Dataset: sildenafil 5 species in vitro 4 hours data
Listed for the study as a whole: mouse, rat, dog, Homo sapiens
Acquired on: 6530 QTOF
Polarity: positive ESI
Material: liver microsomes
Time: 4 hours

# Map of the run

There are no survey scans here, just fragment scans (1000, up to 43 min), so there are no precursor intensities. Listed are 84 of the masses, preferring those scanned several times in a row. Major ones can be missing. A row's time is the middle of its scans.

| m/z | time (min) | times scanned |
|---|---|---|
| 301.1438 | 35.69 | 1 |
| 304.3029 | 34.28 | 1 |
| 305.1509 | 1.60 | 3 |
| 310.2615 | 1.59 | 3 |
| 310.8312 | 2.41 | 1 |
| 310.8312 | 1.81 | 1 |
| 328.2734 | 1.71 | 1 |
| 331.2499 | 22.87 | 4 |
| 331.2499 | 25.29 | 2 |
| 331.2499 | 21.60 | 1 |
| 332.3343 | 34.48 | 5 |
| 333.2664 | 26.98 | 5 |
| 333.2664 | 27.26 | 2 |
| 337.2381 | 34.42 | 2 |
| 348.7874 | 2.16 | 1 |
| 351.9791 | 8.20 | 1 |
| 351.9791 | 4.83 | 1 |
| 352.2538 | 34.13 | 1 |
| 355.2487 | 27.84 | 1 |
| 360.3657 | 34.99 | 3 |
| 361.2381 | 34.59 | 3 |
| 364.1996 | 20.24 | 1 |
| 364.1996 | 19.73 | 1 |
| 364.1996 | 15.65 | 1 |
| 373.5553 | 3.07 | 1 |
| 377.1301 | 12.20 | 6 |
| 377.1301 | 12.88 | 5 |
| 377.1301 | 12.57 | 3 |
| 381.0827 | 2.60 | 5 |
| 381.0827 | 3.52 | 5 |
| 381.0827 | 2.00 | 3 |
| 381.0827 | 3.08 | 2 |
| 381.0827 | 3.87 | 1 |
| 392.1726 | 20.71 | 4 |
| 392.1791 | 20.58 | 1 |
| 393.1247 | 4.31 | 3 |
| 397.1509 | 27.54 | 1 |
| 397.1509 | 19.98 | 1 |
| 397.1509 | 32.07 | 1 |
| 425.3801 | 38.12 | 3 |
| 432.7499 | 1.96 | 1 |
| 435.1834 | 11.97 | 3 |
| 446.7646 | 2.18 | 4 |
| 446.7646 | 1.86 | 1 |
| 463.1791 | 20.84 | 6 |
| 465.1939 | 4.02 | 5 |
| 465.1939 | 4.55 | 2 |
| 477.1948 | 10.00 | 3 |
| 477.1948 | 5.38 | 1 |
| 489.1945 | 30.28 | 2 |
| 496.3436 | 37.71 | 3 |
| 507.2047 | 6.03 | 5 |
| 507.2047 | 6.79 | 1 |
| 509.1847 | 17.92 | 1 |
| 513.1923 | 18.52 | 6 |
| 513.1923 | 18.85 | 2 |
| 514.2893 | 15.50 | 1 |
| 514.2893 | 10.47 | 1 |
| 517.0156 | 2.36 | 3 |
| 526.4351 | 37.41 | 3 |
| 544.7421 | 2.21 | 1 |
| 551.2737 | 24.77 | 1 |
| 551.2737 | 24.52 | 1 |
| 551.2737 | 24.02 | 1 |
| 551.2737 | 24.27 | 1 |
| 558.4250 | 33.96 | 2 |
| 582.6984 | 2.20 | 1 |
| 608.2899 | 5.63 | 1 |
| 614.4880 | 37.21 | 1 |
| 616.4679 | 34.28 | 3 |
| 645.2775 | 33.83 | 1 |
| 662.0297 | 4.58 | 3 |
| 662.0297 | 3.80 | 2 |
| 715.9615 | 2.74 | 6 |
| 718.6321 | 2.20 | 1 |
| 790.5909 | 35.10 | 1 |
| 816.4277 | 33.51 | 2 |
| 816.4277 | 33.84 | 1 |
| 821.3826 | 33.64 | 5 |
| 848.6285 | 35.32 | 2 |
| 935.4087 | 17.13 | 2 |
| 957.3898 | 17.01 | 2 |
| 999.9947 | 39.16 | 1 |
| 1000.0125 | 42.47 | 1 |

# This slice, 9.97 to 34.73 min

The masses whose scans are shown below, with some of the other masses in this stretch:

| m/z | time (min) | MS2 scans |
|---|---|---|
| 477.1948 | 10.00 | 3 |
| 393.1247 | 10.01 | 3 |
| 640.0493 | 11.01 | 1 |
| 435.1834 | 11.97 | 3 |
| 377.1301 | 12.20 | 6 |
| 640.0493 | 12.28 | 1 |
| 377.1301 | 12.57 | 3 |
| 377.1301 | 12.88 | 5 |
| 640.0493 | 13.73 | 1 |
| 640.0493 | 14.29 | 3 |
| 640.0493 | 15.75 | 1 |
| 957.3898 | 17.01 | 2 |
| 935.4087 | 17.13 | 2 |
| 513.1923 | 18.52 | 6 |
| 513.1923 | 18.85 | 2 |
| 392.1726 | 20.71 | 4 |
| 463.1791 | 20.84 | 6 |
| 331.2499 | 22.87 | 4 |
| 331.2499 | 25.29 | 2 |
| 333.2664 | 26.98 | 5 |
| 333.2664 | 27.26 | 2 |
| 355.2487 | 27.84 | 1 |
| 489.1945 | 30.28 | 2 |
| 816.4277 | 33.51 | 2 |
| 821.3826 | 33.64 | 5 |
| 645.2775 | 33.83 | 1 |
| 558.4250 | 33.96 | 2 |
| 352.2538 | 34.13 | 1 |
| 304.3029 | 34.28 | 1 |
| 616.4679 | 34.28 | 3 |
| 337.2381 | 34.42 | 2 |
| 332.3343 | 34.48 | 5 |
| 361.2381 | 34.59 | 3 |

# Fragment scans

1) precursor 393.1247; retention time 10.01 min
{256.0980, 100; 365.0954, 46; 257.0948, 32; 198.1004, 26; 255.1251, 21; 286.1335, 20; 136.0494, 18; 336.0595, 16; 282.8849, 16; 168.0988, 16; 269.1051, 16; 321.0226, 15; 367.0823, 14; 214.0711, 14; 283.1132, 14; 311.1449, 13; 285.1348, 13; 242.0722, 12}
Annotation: Best ion formula, uncertain: C17H21N4O5S+.

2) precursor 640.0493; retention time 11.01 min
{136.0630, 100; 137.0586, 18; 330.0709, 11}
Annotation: Best ion formula, uncertain: C15H25N5O17P3+. A better scan would help confirm this. Confidence 0.79.
Ranked candidates for C15H24N5O17P3 [M+H]+: Nc1ncnc2c1ncn2C1OC(COP(=O)(O)OP(=O)(O)OCC(O)C(O)C(O)C=O)C(O)C1OP(=O)(O)O 27%; Nc1ncnc2c1ncn2C1OC(COP(=O)(OCC(O)C(O)C(O)C=O)OP(=O)(O)O)C(O)C1OP(=O)(O)O 10%; Nc1ncnc2c1ncn2C1OC(COP(=O)(OCC(O)C(O)C(C=O)OP(=O)(O)O)OP(=O)(O)O)C(O)C1O 3%; other 60%

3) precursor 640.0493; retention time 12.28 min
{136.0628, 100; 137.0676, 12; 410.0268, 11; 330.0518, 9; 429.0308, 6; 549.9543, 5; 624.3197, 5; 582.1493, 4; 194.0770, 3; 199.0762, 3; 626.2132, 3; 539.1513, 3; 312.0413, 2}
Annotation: [M+H]+ of C15H24N5O17P3; a weak lead is Nc1ncnc2c1ncn2C1OC(COP(=O)(O)OP(=O)(O)OCC(O)C(O)C(O)C=O)C(O)C1OP(=O)(O)O or something close to it. Confidence 0.52. Likely class: Purine nucleotides.
Ranked candidates for C15H24N5O17P3 [M+H]+: Nc1ncnc2c1ncn2C1OC(COP(=O)(O)OP(=O)(O)OCC(O)C(O)C(O)C=O)C(O)C1OP(=O)(O)O 6%; Nc1ncnc2c1ncn2C1OC(COP(=O)(O)OP(=O)(O)OCC2OC(O)C(O)C2O)C(O)C1OP(=O)(O)O 5%; ADP-ribose 2'-phosphate, Nc1ncnc2c1ncn2C1OC(COP(=O)(O)OP(=O)(O)OC2OC(CO)C(O)C2O)C(O)C1OP(=O)(O)O 3%; other 86%

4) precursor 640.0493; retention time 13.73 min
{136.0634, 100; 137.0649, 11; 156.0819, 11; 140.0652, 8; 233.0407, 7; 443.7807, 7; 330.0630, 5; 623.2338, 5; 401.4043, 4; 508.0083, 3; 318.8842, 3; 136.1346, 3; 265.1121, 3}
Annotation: [M+H]+ of C15H24N5O17P3; a weak lead is Nc1ncnc2c1ncn2C1OC(COP(=O)(O)OP(=O)(O)OCC(O)C(O)C(O)C=O)C(O)C1OP(=O)(O)O or something close to it. Confidence 0.52. Likely class: Purine nucleotides.
Ranked candidates for C15H24N5O17P3 [M+H]+: Nc1ncnc2c1ncn2C1OC(COP(=O)(O)OP(=O)(O)OCC(O)C(O)C(O)C=O)C(O)C1OP(=O)(O)O 6%; Nc1ncnc2c1ncn2C1OC(COP(=O)(O)OP(=O)(O)OCC2OC(O)C(O)C2O)C(O)C1OP(=O)(O)O 5%; ADP-ribose 2'-phosphate, Nc1ncnc2c1ncn2C1OC(COP(=O)(O)OP(=O)(O)OC2OC(CO)C(O)C2O)C(O)C1OP(=O)(O)O 3%; other 86%

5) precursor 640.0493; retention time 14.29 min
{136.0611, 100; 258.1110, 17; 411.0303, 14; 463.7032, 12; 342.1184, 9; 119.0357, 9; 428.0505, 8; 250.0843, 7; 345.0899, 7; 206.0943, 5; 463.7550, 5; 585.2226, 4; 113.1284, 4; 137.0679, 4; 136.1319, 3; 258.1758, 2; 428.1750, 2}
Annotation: Best ion formula, uncertain: C15H25N5O17P3+. Confidence 0.57.
Ranked candidates for C15H24N5O17P3 [M+H]+: ADP-ribose 1''-phosphate, Nc1ncnc2c1ncn2C1OC(COP(=O)(O)OP(=O)(O)OCC2OC(OP(=O)(O)O)C(O)C2O)C(O)C1O 8%; ADP-ribose 2'-phosphate, Nc1ncnc2c1ncn2C1OC(COP(=O)(O)OP(=O)(O)OC2OC(CO)C(O)C2O)C(O)C1OP(=O)(O)O 5%; other 87%

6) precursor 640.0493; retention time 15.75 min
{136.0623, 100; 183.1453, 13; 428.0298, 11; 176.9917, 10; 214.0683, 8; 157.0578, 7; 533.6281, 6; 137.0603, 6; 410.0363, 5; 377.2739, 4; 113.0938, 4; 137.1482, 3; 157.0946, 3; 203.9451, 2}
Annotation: Best ion formula, uncertain: C15H25N5O17P3+. A better scan would help confirm this. Confidence 0.54.
Ranked candidates for C15H24N5O17P3 [M+H]+: ADP-ribose 1''-phosphate, Nc1ncnc2c1ncn2C1OC(COP(=O)(O)OP(=O)(O)OCC2OC(OP(=O)(O)O)C(O)C2O)C(O)C1O 9%; Nc1ncnc2c1ncn2C1OC(COP(=O)(O)OP(=O)(O)OCC2OC(O)C(OP(=O)(O)O)C2O)C(O)C1O 3%; other 88%

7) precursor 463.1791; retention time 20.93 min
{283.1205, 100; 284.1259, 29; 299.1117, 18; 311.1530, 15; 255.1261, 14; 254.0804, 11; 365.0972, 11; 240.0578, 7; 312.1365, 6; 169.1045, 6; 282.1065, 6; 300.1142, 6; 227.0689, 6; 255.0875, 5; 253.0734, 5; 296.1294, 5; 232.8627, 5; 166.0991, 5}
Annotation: Best ion formula, uncertain: C20H27N6O5S+. A better scan would help confirm this. Confidence 0.72.
Ranked candidates for C20H26N6O5S [M+H]+: CCCc1nc(C)c2c(=O)[nH]c(-c3cc(S(=O)(=O)NCCNC=O)ccc3OCC)nn12 (in silico) 12%; other 88%

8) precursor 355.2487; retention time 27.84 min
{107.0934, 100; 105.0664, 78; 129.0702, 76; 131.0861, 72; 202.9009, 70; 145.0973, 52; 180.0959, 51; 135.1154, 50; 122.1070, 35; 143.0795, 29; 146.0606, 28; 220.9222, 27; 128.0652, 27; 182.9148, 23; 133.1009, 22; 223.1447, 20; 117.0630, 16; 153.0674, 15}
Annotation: Best ion formula, uncertain: C20H35O5+. Some main peaks are unassigned, so the spectrum may be mixed.

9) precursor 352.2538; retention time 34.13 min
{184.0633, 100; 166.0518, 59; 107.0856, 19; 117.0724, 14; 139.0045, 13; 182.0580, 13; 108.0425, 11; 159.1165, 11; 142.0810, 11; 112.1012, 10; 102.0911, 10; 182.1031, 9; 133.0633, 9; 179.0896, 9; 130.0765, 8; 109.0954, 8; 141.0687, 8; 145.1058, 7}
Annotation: Best ion formula, uncertain: C17H38NO4S+.

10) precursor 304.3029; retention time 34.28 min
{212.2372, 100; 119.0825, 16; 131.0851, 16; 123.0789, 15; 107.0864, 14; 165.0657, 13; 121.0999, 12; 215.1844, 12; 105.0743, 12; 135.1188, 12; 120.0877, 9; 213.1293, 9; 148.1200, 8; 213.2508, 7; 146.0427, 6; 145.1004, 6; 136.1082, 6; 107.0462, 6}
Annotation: [M]+ of C21H38N; a weak lead is Benzododecinium, CCCCCCCCCCCC[N+](C)(C)Cc1ccccc1 or something close to it. Confidence 0.62.

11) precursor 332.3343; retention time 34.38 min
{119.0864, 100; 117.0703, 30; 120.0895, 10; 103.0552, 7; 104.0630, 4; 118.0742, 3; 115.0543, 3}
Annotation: [M]+ of C23H42N; a weak lead is dodecyl-[(4-ethylphenyl)methyl]-dimethylazanium, CCCCCCCCCCCC[N+](C)(C)Cc1ccc(CC)cc1 or something close to it. Confidence 0.58.

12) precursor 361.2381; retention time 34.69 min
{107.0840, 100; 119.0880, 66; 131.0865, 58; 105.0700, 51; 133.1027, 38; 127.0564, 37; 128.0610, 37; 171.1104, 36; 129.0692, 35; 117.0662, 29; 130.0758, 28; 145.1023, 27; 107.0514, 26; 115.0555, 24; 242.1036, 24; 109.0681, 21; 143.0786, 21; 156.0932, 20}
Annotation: Best ion formula, uncertain: C22H33O4+. Some main peaks are unassigned, so the spectrum may be mixed.

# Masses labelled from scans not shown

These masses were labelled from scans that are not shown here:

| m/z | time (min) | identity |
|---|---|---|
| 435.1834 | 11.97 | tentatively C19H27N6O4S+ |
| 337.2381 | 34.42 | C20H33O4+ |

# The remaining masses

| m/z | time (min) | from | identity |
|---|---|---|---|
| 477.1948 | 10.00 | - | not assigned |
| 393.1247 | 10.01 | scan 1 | tentatively C17H21N4O5S+ |
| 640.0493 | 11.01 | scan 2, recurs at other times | tentatively C15H25N5O17P3+ (perhaps background, or a peak's tail) |
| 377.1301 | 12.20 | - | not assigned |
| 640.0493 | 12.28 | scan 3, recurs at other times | tentatively Nc1ncnc2c1ncn2C1OC(COP(=O)(O)OP(=O)(O)OCC(O)C(O)C(O)C=O)C(O)C1OP(=O)(O)O or an isomer, C15H24N5O17P3 [M+H]+ (perhaps background, or a peak's tail) |
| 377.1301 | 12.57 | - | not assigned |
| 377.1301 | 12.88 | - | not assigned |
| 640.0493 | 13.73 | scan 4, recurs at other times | tentatively Nc1ncnc2c1ncn2C1OC(COP(=O)(O)OP(=O)(O)OCC(O)C(O)C(O)C=O)C(O)C1OP(=O)(O)O or an isomer, C15H24N5O17P3 [M+H]+ (perhaps background, or a peak's tail) |
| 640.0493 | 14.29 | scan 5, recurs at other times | tentatively C15H25N5O17P3+ (perhaps background, or a peak's tail) |
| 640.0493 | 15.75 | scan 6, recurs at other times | tentatively C15H25N5O17P3+ (perhaps background, or a peak's tail) |
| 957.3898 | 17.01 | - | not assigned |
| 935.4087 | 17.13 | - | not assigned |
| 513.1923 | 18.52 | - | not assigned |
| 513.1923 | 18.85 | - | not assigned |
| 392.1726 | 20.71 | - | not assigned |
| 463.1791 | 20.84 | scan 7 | tentatively C20H27N6O5S+ |
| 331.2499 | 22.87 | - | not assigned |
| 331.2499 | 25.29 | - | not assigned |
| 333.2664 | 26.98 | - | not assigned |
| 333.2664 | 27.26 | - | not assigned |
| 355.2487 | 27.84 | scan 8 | tentatively C20H35O5+ (the spectrum may be mixed) |
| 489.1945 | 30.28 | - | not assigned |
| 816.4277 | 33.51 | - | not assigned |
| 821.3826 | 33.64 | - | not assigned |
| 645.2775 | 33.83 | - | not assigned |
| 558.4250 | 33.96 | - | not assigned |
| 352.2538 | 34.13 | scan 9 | tentatively C17H38NO4S+ |
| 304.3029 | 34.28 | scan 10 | tentatively Benzododecinium or an isomer, C21H38N [M]+, usually a lab contaminant |
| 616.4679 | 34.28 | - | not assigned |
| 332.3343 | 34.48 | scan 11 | tentatively dodecyl-[(4-ethylphenyl)methyl]-dimethylazanium or an isomer, C23H42N [M]+, usually a lab contaminant |
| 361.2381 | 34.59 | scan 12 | tentatively C22H33O4+ (the spectrum may be mixed) |